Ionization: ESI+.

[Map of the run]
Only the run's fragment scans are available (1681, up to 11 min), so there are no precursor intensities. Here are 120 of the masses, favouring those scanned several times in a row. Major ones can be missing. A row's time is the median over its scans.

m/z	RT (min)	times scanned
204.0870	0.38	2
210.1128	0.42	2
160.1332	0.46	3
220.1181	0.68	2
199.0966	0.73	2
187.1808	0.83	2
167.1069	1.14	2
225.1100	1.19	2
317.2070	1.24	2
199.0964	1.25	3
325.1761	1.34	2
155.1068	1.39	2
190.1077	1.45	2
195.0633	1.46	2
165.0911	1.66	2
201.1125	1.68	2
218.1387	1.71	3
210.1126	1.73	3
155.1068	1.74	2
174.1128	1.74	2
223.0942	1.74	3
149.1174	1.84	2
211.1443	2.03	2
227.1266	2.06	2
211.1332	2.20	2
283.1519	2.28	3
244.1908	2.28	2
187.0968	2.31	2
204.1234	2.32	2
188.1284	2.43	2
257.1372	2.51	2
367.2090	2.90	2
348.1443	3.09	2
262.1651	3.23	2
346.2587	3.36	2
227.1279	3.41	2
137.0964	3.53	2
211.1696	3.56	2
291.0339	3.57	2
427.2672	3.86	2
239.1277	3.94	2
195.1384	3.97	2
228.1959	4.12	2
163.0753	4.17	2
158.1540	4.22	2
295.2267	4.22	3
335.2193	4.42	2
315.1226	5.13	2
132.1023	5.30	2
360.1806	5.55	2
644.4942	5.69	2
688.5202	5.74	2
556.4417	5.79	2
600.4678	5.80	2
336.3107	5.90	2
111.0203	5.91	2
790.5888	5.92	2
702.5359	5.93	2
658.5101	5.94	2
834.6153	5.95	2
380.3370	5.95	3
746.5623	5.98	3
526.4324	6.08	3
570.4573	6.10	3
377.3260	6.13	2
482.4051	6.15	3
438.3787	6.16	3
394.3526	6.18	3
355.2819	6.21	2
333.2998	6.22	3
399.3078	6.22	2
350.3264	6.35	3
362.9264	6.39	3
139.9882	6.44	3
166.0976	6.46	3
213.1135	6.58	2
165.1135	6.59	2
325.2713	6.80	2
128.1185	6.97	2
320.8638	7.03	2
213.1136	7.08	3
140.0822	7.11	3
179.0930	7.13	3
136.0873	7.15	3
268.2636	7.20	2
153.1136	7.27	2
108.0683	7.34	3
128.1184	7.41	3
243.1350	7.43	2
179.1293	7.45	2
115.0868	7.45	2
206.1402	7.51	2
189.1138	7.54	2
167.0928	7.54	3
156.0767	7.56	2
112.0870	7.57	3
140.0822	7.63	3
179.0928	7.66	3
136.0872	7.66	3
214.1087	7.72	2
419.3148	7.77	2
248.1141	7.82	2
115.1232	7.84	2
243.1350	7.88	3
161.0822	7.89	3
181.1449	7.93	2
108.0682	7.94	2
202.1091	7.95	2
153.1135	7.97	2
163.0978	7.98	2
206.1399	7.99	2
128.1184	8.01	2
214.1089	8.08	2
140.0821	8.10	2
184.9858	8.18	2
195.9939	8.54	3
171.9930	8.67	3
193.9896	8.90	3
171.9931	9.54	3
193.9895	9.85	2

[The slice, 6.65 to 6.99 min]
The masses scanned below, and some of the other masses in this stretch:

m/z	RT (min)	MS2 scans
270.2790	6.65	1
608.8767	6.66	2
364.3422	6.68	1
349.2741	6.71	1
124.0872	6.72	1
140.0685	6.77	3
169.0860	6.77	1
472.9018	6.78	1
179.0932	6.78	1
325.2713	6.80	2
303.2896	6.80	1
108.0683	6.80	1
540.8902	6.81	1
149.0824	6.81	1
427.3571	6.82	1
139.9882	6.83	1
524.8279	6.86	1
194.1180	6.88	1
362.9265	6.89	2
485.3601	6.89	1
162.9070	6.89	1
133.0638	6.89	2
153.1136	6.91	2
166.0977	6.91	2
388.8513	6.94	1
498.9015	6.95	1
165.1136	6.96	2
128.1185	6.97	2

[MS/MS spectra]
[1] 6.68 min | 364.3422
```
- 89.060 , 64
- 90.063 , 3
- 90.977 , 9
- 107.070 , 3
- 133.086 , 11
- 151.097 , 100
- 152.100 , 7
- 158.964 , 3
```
[M+NH4]+ of C20H42O4; a weak lead is 2-[2-(2-tetradecoxyethoxy)ethoxy]ethanol, CCCCCCCCCCCCCCOCCOCCOCCO or something close to it. Estimated probability 0.52.
Peaks:
  m/z 151.097 C6H15O4+

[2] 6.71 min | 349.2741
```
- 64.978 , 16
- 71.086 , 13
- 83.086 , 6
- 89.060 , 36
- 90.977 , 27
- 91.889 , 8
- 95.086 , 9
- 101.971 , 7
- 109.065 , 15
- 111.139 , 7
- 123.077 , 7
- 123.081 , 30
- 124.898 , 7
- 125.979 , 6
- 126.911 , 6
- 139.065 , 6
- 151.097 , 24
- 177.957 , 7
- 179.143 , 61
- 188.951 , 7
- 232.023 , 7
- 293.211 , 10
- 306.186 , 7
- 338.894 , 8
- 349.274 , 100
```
Tentative composition C22H37O3+. Estimated probability 0.84.
Peaks:
  m/z 349.274 C22H37O3+ precursor
  m/z 293.211 C18H29O3+ (loss of C4H8)
  m/z 179.143 C12H19O+
  m/z 123.081 C8H11O+
  m/z 109.065 C7H9O+
  m/z 95.086 C7H11+
  m/z 83.086 C6H11+
  m/z 71.086 C5H11+
Candidates for C22H36O3 [M+H]+, with the chance of each:
  CCCCCCCCCCCCCCCC1=CC(=O)C=C(OC)C1=O: 0.17
  CC(C)=CCCC(C)C=CCC(=O)OC(O)=CC(C)CCC=C(C)C: 0.08
  12,15-Epoxy-13,14-dimethyleicosa-10,12,14-trienoic acid, CCCCCc1oc(C=CCCCCCCCCC(=O)O)c(C)c1C: 0.07
  CCCC=Cc1oc(CCCCCCCCCCC(=O)O)c(C)c1C: 0.06
  other: 0.62

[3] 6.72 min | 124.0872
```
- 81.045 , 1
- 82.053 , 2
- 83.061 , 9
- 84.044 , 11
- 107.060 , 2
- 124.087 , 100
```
The ion is C6H10N3+. Estimated probability 0.94.
Peaks:
  m/z 124.087 C6H10N3+ precursor
  m/z 107.060 C6H7N2+ (loss of NH3)
  m/z 83.061 C4H7N2+ (loss of C2H3N)
  m/z 81.045 C4H5N2+ (loss of C2H5N)

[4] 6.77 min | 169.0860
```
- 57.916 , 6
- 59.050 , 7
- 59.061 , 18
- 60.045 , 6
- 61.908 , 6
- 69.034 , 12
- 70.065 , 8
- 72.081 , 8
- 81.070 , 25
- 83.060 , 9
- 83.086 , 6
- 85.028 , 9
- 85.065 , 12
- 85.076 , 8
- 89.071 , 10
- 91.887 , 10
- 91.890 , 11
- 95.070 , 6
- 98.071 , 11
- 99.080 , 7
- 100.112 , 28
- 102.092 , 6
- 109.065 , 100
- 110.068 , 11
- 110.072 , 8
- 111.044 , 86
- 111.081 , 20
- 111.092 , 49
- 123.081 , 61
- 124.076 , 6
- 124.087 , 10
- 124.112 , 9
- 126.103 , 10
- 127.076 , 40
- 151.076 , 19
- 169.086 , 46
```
C9H13O3+; most likely C9H12O3 as [M+H]+. No structure assigned. Estimated probability 0.82.
Peaks:
  m/z 169.086 C9H13O3+ precursor
  m/z 151.076 C9H11O2+ (loss of H2O)
  m/z 127.076 C7H11O2+ (loss of C2H2O)
  m/z 123.081 C8H11O+ (loss of CH2O2)
  m/z 111.081 C7H11O+ (loss of C2H2O2)
  m/z 111.044 C6H7O2+ (loss of C3H6O)
  m/z 109.065 C7H9O+ (loss of C2H4O2)
  m/z 99.080 C6H11O+ (loss of C3H2O2)
  m/z 85.065 C5H9O+ (loss of C4H4O2)
  m/z 85.028 C4H5O2+ (loss of C5H8O)
  m/z 83.086 C6H11+ (loss of C3H2O3)
  m/z 81.070 C6H9+ (loss of C3H4O3)
  m/z 69.034 C4H5O+
  m/z 59.050 C3H7O+
Candidates for C9H12O3 [M+H]+, with the chance of each:
  3-methyl-2-(3-oxobutyl)-2H-furan-5-one, CC(=O)CCC1OC(=O)C=C1C: 0.04
  2-acetyl-5-methylcyclohexane-1,3-dione, CC(=O)C1C(=O)CC(C)CC1=O: 0.04
  2-(3-oxobutyl)cyclopentane-1,3-dione, CC(=O)CCC1C(=O)CCC1=O: 0.03
  other: 0.89

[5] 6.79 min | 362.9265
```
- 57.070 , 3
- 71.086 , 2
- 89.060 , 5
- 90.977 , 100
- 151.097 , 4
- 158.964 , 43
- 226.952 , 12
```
Reads as salt cluster ion. Estimated probability 0.94.

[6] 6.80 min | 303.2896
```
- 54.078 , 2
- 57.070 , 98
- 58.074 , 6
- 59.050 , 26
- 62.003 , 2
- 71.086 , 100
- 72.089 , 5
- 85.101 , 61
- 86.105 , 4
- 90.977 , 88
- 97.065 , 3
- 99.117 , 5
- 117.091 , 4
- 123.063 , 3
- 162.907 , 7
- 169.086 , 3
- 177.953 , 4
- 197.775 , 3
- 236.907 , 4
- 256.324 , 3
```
[M+H]+ of C18H38O3; a weak lead is 1-(1-dodecoxypropan-2-yloxy)propan-2-ol, CCCCCCCCCCCCOCC(C)OCC(C)O or something close to it. Estimated probability 0.54. Likely class: Organooxygen compounds.
Peaks:
  m/z 99.117 C7H15+
  m/z 85.101 C6H13+
  m/z 71.086 C5H11+
  m/z 59.050 C3H7O+
  m/z 57.070 C4H9+

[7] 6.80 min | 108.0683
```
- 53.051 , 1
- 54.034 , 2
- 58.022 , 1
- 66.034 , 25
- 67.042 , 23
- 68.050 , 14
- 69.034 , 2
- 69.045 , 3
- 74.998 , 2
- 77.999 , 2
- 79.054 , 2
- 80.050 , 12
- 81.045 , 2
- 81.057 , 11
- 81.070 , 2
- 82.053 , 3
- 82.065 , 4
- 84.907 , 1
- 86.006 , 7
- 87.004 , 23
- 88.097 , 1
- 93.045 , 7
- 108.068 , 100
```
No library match. Formula: undetermined. Mass differences fit HCN to 81.057. By mass alone: 93.045 C5H5N2+, 81.045 C4H5N2+, 80.050 C5H6N+, 79.054 C6H7+, 69.045 C3H5N2+, 68.050 C4H6N+, 66.034 C4H4N+, 54.034 C3H4N+.

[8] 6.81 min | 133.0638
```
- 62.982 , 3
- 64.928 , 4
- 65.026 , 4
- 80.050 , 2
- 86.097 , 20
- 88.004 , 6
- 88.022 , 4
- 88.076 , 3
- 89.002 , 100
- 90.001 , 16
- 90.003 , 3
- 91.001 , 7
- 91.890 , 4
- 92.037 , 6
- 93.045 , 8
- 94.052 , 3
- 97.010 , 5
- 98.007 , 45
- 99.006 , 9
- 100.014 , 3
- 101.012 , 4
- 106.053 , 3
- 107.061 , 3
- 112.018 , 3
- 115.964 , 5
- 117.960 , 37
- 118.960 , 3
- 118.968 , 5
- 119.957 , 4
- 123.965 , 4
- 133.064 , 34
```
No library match. Formula: undetermined. By mass alone: 93.045 C5H5N2+, 86.097 C5H12N+. Possible markers: 86.097 (leucine or isoleucine immonium).

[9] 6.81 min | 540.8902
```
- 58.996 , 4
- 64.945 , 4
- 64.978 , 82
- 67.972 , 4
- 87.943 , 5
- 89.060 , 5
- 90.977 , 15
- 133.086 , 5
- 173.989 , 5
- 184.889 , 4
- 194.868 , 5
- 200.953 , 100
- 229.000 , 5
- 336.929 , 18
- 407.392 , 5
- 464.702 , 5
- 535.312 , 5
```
Reads as inorganic or metal-containing ion. Estimated probability 0.80.

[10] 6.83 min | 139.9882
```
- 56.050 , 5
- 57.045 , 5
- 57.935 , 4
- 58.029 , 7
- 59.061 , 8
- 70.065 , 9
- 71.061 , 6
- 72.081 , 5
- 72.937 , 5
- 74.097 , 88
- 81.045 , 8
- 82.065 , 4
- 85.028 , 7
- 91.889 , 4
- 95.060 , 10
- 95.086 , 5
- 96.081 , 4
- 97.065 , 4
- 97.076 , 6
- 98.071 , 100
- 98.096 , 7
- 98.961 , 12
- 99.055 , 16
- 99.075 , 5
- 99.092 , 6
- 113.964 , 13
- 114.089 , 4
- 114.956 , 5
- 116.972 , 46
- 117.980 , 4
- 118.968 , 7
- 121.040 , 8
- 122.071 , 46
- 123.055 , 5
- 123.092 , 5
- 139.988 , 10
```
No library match. Formula: undetermined.

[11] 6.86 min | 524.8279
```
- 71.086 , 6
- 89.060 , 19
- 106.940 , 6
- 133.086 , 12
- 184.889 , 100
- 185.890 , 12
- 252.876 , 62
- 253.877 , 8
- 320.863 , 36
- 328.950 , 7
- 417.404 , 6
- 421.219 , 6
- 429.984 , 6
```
Reads as inorganic or metal-containing ion. This scan alone may not settle the call. Estimated probability 0.76.

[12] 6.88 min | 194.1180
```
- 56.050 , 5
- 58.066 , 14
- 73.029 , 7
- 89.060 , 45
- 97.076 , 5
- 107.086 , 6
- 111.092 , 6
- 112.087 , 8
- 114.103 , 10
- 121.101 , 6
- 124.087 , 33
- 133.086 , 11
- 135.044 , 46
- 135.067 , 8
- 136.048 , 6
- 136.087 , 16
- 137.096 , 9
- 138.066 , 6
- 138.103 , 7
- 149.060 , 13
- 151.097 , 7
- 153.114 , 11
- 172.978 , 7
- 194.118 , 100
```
C11H16NO2+; most likely C11H15NO2 as [M+H]+. No structure assigned. This scan alone may not settle the call. Estimated probability 0.87.
Peaks:
  m/z 194.118 C11H16NO2+ precursor
  m/z 149.060 C9H9O2+ (loss of C2H7N)
  m/z 137.096 C9H13O+ (loss of C2H3NO)
  m/z 135.044 C8H7O2+ (loss of C3H9N)
  m/z 121.101 C9H13+ (loss of C2H3NO2)
  m/z 107.086 C8H11+ (loss of C3H5NO2)
  m/z 73.029 C3H5O2+
  m/z 58.066 C3H8N+
  m/z 56.050 C3H6N+

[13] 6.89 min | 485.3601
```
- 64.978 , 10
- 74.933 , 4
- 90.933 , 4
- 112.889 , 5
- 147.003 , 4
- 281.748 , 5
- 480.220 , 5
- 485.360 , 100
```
The ion is C29H50NaO4+. This ion alone may not settle the call.

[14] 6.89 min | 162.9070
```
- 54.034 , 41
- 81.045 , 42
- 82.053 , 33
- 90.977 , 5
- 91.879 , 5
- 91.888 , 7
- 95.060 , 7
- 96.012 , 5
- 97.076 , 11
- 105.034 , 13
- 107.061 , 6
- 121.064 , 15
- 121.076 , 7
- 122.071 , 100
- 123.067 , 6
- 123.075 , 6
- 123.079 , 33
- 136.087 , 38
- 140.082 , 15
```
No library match. Formula: undetermined.

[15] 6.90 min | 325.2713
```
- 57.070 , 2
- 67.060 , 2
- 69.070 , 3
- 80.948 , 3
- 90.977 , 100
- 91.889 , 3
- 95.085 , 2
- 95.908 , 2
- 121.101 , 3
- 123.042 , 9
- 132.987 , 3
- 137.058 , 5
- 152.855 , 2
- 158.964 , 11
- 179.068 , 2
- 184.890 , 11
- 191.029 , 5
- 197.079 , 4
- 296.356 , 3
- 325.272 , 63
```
Comes out with scan 6, and together they fit one molecule, C18H38O3, as [M+H]+ there and [M+Na]+ here. That would make the ion C18H38NaO3+.

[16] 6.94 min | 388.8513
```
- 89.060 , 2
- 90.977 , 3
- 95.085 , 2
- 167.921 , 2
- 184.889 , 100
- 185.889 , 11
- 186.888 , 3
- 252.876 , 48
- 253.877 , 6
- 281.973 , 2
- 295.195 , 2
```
Reads as inorganic or metal-containing ion. Estimated probability 0.80.

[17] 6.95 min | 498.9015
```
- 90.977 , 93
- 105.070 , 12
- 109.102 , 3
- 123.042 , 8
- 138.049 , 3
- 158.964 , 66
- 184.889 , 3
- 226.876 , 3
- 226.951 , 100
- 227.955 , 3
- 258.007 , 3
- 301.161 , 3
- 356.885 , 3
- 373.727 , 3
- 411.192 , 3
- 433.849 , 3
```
Reads as salt cluster ion. Estimated probability 0.96.

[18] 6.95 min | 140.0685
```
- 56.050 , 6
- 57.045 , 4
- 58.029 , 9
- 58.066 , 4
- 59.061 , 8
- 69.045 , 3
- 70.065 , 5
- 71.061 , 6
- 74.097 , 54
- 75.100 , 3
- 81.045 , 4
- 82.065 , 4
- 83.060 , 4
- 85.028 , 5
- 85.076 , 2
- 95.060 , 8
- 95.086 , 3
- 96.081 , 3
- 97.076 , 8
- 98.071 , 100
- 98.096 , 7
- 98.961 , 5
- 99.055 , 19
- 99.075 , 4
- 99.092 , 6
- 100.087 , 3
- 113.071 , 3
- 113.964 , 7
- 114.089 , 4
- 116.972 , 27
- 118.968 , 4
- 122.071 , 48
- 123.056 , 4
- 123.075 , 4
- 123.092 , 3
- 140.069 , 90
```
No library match. Formula: undetermined. By mass alone: 99.055 C4H7N2O+, 98.071 C4H8N3+, 95.060 C5H7N2+, 71.061 C3H7N2+, 70.065 C4H8N+, 59.061 C2H7N2+, 58.029 C2H4NO+, 56.050 C3H6N+.

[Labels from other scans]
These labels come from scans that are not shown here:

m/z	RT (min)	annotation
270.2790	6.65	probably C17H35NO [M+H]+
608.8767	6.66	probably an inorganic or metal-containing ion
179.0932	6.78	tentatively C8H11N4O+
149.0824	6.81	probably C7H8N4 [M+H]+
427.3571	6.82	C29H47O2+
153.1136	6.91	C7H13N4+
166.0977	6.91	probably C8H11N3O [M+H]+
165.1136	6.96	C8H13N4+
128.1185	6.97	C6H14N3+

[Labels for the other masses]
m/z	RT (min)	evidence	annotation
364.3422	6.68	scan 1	tentatively 2-[2-(2-tetradecoxyethoxy)ethoxy]ethanol or an isomer, C20H42O4 [M+NH4]+, usually a lab contaminant
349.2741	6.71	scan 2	tentatively C22H37O3+
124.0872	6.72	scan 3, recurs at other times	C6H10N3+ (perhaps background, or a peak's tail)
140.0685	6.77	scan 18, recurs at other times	not assigned (perhaps background, or a peak's tail)
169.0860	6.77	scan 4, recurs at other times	probably C9H12O3 [M+H]+ (perhaps background, or a peak's tail)
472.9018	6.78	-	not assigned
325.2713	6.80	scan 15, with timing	probably [M+Na]+ of the molecule that gives 303.2896 (tentatively 1-(1-dodecoxypropan-2-yloxy)propan-2-ol or an isomer), usually a lab contaminant
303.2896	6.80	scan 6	tentatively 1-(1-dodecoxypropan-2-yloxy)propan-2-ol or an isomer, C18H38O3 [M+H]+, usually a lab contaminant
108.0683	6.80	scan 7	not assigned
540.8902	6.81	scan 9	probably an inorganic or metal-containing ion
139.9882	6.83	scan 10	not assigned
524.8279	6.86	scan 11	probably an inorganic or metal-containing ion
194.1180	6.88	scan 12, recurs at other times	probably C11H15NO2 [M+H]+ (perhaps background, or a peak's tail)
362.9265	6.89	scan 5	probably a salt cluster ion
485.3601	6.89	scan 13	probably C29H50NaO4+
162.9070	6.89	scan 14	not assigned
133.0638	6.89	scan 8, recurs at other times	not assigned (perhaps background, or a peak's tail)
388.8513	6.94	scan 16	probably an inorganic or metal-containing ion
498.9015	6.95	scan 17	probably a salt cluster ion

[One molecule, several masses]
- At 6.80 min, 2 masses probably come from one molecule, tentatively 1-(1-dodecoxypropan-2-yloxy)propan-2-ol or an isomer (C18H38O3), usually a lab contaminant: 303.2896 [M+H]+ and 325.2713 [M+Na]+.